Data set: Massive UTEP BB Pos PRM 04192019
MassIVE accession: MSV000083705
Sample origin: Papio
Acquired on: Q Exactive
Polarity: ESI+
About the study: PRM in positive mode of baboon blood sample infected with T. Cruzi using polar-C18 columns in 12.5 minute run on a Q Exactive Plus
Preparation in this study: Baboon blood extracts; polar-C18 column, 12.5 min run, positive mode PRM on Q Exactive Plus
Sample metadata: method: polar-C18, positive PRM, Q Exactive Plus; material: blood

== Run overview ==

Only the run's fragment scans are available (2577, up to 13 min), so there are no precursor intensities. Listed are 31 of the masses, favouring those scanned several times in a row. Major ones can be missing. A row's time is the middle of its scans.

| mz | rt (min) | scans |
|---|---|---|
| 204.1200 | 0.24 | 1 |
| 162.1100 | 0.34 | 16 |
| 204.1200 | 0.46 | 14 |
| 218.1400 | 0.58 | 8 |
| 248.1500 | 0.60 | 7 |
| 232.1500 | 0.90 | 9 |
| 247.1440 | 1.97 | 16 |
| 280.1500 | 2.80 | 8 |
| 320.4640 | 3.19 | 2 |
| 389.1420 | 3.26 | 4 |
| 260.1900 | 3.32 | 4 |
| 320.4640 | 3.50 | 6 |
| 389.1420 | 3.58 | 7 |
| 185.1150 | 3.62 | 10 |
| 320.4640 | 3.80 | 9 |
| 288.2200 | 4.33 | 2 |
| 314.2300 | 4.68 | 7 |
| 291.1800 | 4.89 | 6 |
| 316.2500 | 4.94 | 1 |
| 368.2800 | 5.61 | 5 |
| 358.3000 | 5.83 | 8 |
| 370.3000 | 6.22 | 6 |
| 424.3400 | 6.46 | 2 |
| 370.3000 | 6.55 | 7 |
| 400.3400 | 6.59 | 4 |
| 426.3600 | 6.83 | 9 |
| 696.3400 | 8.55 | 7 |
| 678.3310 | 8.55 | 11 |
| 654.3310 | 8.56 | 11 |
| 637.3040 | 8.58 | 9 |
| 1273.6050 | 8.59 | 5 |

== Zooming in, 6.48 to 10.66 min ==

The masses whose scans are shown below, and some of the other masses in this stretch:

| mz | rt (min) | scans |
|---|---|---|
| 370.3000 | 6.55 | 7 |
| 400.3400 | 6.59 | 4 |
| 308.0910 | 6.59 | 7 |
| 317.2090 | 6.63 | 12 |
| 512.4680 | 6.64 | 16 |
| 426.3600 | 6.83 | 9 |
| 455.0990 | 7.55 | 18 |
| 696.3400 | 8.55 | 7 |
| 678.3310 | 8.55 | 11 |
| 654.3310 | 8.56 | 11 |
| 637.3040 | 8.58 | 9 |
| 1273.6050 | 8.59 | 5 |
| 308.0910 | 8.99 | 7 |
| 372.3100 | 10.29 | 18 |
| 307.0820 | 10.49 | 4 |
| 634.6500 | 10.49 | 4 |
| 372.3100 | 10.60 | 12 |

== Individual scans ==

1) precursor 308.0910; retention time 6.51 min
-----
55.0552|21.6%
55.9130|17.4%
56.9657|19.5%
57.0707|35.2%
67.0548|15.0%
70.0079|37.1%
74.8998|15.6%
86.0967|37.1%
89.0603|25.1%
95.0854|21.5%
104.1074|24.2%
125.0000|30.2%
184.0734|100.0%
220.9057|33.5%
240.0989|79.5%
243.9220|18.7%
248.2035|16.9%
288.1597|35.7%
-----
Small ions: 104.1074 C5H14NO+, 89.0603 C4H9O2+, 86.0967 C5H12N+, 67.0548 C5H7+, 57.0707 C4H9+, 55.0552 C4H7+. Commonly read as 104.1074 (choline), 89.0603 (polyethylene glycol unit), though other structures fit. No formula scored well. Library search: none.

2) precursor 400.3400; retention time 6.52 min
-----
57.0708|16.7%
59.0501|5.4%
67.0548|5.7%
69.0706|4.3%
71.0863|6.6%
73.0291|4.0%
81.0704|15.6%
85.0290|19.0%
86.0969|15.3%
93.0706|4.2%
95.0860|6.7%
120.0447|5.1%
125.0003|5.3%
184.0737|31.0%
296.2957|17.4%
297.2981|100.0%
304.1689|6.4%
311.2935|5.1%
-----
Small ions: 95.0860 C7H11+, 86.0969 C5H12N+, 85.0290 C4H5O2+, 81.0704 C6H9+, 71.0863 C5H11+, 67.0548 C5H7+, 59.0501 C3H7O+, 57.0708 C4H9+. No formula scored well. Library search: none.

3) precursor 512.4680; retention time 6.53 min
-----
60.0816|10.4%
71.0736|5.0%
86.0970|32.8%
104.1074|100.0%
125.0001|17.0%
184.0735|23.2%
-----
Tentative composition C31H62NO4+. The call may need more than this one scan.
Peaks: 60.0816 C3H10N+; 86.0970 C5H12N+; 104.1074 C5H14NO+

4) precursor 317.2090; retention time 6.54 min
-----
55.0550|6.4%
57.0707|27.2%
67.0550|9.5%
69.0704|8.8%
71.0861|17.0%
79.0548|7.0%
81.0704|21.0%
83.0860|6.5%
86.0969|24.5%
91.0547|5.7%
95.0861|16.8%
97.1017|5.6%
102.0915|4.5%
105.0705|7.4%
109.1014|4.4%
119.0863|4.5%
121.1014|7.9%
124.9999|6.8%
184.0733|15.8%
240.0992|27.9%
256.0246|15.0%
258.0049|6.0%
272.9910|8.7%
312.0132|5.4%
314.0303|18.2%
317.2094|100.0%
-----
Small ions: 121.1014 C9H13+, 119.0863 C9H11+, 109.1014 C8H13+, 105.0705 C8H9+, 97.1017 C7H13+, 95.0861 C7H11+, 91.0547 C7H7+, 86.0969 C5H12N+, 83.0860 C6H11+, 81.0704 C6H9+, 79.0548 C6H7+, 71.0861 C5H11+, 69.0704 C5H9+, 67.0550 C5H7+, 57.0707 C4H9+, 55.0550 C4H7+. Commonly read as 91.0547 (benzyl or tropylium), though other structures fit. No formula scored well. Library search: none.

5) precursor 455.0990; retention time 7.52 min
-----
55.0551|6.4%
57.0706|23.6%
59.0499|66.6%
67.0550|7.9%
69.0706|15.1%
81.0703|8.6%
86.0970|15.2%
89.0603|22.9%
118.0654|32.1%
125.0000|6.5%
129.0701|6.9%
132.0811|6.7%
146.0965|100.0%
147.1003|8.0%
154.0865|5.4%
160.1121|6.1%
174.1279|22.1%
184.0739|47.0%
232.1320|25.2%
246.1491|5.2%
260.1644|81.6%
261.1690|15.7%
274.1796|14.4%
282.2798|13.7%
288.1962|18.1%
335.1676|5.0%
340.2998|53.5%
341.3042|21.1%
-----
Small ions: 132.0811 C9H10N+, 129.0701 C10H9+, 118.0654 C8H8N+, 89.0603 C4H9O2+, 86.0970 C5H12N+, 81.0703 C6H9+, 69.0706 C5H9+, 67.0550 C5H7+, 59.0499 C3H7O+, 57.0706 C4H9+, 55.0551 C4H7+. Commonly read as 89.0603 (polyethylene glycol unit), though other structures fit. No formula scored well. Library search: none.

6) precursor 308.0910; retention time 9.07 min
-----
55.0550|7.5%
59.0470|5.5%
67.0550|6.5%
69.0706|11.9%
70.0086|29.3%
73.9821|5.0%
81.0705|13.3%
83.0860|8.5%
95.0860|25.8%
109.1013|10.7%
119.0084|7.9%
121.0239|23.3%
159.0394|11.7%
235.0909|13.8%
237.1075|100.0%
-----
Tentative composition C18H14NO4+. A better scan would help confirm this. Some main peaks are unassigned, so the spectrum may be mixed.

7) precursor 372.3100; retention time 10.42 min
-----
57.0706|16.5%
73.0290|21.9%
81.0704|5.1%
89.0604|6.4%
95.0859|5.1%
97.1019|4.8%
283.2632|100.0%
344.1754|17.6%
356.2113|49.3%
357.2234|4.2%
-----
Tentative composition C21H42NO4+. A better scan would help confirm this.
Peaks: 57.0706 C4H9+; 73.0290 C3H5O2+; 81.0704 C6H9+; 95.0859 C7H11+; 97.1019 C7H13+; 283.2632 C18H35O2+ (C3H7NO2 lost)

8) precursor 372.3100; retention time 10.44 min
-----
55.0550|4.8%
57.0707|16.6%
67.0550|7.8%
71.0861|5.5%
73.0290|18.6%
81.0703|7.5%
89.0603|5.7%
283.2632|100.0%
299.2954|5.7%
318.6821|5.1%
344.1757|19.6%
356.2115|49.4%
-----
Tentative composition C21H42NO4+. A better scan would help confirm this.
Peaks: 55.0550 C4H7+; 57.0707 C4H9+; 67.0550 C5H7+; 71.0861 C5H11+; 73.0290 C3H5O2+; 81.0703 C6H9+; 283.2632 C18H35O2+ (C3H7NO2 lost); 299.2954 C19H39O2+ (C2H3NO2 lost)

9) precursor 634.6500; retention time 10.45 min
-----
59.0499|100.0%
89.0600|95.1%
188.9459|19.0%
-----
Tentative composition C42H84NO2+. A better scan would help confirm this.
Peaks: 59.0499 C3H7O+

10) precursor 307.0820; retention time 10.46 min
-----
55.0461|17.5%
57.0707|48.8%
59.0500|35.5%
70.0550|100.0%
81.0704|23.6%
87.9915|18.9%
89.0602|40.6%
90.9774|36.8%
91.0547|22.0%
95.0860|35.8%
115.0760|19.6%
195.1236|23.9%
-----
Tentative composition C16H11N4O3+. The call may need more than this one scan.

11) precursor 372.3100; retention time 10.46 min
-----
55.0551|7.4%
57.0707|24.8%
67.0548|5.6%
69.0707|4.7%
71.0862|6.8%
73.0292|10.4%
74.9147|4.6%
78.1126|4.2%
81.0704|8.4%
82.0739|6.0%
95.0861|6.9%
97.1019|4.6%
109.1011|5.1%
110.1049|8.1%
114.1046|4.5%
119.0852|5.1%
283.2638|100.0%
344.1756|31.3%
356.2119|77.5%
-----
Tentative composition C21H42NO4+. A better scan would help confirm this.
Peaks: 55.0551 C4H7+; 57.0707 C4H9+; 67.0548 C5H7+; 69.0707 C5H9+; 71.0862 C5H11+; 73.0292 C3H5O2+; 81.0704 C6H9+; 95.0861 C7H11+; 97.1019 C7H13+; 109.1011 C8H13+; 119.0852 C9H11+; 283.2638 C18H35O2+ (C3H7NO2 lost)

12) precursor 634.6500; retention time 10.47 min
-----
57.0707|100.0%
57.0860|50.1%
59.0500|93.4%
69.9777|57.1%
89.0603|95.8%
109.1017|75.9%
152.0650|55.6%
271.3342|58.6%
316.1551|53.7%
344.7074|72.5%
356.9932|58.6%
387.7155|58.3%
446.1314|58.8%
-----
Tentative composition C42H84NO2+. A better scan would help confirm this.

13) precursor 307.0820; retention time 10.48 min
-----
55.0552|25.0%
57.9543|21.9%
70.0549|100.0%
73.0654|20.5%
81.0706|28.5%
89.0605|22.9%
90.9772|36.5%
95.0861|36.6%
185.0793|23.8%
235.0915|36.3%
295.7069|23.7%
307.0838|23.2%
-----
Small ions: 95.0861 C7H11+, 89.0605 C4H9O2+, 81.0706 C6H9+, 55.0552 C4H7+. Commonly read as 89.0605 (polyethylene glycol unit), though other structures fit. No formula scored well. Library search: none.

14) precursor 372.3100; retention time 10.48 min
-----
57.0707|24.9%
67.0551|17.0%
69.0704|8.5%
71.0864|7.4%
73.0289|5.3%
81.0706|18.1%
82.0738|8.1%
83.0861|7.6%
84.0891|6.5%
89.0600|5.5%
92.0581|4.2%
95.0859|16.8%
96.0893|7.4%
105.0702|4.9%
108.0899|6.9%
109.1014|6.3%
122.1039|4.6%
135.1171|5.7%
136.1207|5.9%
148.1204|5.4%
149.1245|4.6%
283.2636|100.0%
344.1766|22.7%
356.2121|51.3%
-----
Tentative composition C21H42NO4+.
Peaks: 57.0707 C4H9+; 67.0551 C5H7+; 69.0704 C5H9+; 71.0864 C5H11+; 73.0289 C3H5O2+; 81.0706 C6H9+; 83.0861 C6H11+; 95.0859 C7H11+; 105.0702 C8H9+; 109.1014 C8H13+; 135.1171 C10H15+; 283.2636 C18H35O2+ (C3H7NO2 lost)

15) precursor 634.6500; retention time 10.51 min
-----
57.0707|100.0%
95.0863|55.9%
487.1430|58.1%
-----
Tentative composition C42H84NO2+.
Peaks: 57.0707 C4H9+; 95.0863 C7H11+

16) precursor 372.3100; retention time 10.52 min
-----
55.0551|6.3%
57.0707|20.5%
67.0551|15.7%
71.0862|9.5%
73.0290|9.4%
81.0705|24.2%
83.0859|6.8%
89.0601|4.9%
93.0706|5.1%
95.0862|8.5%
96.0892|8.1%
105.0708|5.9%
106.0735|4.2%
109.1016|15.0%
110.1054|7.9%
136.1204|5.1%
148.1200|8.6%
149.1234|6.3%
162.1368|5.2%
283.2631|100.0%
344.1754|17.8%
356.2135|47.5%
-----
Tentative composition C21H42NO4+.
Peaks: 55.0551 C4H7+; 57.0707 C4H9+; 67.0551 C5H7+; 71.0862 C5H11+; 73.0290 C3H5O2+; 81.0705 C6H9+; 83.0859 C6H11+; 93.0706 C7H9+; 95.0862 C7H11+; 105.0708 C8H9+; 109.1016 C8H13+; 283.2631 C18H35O2+ (C3H7NO2 lost)

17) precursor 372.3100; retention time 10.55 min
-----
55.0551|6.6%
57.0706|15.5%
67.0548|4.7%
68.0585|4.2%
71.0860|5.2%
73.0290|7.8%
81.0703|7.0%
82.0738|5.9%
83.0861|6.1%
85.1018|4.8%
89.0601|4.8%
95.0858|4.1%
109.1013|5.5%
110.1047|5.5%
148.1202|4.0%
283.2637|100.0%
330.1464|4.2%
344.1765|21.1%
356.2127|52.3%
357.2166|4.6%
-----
Tentative composition C21H42NO4+.
Peaks: 55.0551 C4H7+; 57.0706 C4H9+; 67.0548 C5H7+; 71.0860 C5H11+; 73.0290 C3H5O2+; 81.0703 C6H9+; 83.0861 C6H11+; 85.1018 C6H13+; 95.0858 C7H11+; 109.1013 C8H13+; 283.2637 C18H35O2+ (C3H7NO2 lost)

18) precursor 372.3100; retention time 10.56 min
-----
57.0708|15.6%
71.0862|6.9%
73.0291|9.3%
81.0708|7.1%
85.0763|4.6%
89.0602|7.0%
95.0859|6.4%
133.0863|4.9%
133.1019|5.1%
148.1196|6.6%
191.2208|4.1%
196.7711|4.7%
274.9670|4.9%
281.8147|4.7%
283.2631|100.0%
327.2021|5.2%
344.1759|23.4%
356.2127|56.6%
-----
Tentative composition C21H42NO4+. A better scan would help confirm this.
Peaks: 57.0708 C4H9+; 71.0862 C5H11+; 73.0291 C3H5O2+; 81.0708 C6H9+; 95.0859 C7H11+; 133.1019 C10H13+; 283.2631 C18H35O2+ (C3H7NO2 lost)

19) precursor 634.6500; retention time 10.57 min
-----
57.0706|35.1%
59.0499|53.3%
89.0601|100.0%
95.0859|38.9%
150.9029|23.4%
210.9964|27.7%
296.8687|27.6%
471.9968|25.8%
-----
Tentative composition C42H84NO2+.
Peaks: 57.0706 C4H9+; 59.0499 C3H7O+; 95.0859 C7H11+

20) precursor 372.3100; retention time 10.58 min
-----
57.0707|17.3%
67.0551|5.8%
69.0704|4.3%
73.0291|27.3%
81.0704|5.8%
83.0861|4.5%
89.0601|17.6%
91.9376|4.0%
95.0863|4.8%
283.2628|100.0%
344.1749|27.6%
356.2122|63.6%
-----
Tentative composition C21H42NO4+. A better scan would help confirm this.
Peaks: 57.0707 C4H9+; 67.0551 C5H7+; 69.0704 C5H9+; 73.0291 C3H5O2+; 81.0704 C6H9+; 83.0861 C6H11+; 95.0863 C7H11+; 283.2628 C18H35O2+ (C3H7NO2 lost)

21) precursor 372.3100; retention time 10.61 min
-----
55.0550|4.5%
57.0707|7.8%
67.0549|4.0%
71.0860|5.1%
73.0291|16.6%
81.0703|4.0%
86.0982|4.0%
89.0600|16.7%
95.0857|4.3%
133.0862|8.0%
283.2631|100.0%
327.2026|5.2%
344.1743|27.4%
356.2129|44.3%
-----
Tentative composition C21H42NO4+. A better scan would help confirm this.
Peaks: 55.0550 C4H7+; 57.0707 C4H9+; 67.0549 C5H7+; 71.0860 C5H11+; 73.0291 C3H5O2+; 81.0703 C6H9+; 95.0857 C7H11+; 283.2631 C18H35O2+ (C3H7NO2 lost)

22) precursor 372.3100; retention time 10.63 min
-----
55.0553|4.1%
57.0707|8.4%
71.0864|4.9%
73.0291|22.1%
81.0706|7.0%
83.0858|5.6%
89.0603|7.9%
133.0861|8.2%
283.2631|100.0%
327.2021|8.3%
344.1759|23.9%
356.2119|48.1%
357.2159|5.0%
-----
Tentative composition C21H42NO4+. A better scan would help confirm this.
Peaks: 55.0553 C4H7+; 57.0707 C4H9+; 71.0864 C5H11+; 73.0291 C3H5O2+; 81.0706 C6H9+; 83.0858 C6H11+; 283.2631 C18H35O2+ (C3H7NO2 lost)

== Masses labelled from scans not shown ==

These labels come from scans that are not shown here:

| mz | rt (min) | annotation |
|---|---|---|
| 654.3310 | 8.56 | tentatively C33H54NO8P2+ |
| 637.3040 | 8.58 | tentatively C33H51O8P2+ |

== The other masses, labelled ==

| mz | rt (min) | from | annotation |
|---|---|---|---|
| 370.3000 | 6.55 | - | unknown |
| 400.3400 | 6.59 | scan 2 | unknown |
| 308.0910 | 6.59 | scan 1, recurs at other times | unknown (perhaps background, or a peak's tail) |
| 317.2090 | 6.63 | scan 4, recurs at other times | unknown (perhaps background, or a peak's tail) |
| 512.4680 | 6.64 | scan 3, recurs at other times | tentatively C31H62NO4+ (perhaps background, or a peak's tail) |
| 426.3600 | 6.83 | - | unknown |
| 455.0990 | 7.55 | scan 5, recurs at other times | unknown (perhaps background, or a peak's tail) |
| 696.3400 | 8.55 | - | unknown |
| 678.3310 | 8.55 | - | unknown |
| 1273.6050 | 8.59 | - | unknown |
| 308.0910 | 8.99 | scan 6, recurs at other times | tentatively C18H14NO4+ (the spectrum may be mixed) (perhaps background, or a peak's tail) |
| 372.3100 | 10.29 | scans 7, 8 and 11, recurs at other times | tentatively C21H42NO4+ (perhaps background, or a peak's tail) |
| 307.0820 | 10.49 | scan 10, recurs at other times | tentatively C16H11N4O3+ (perhaps background, or a peak's tail) |
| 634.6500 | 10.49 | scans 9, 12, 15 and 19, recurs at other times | tentatively C42H84NO2+ (perhaps background, or a peak's tail) |
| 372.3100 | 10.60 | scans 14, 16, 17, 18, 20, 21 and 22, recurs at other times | tentatively C21H42NO4+ (perhaps background, or a peak's tail) |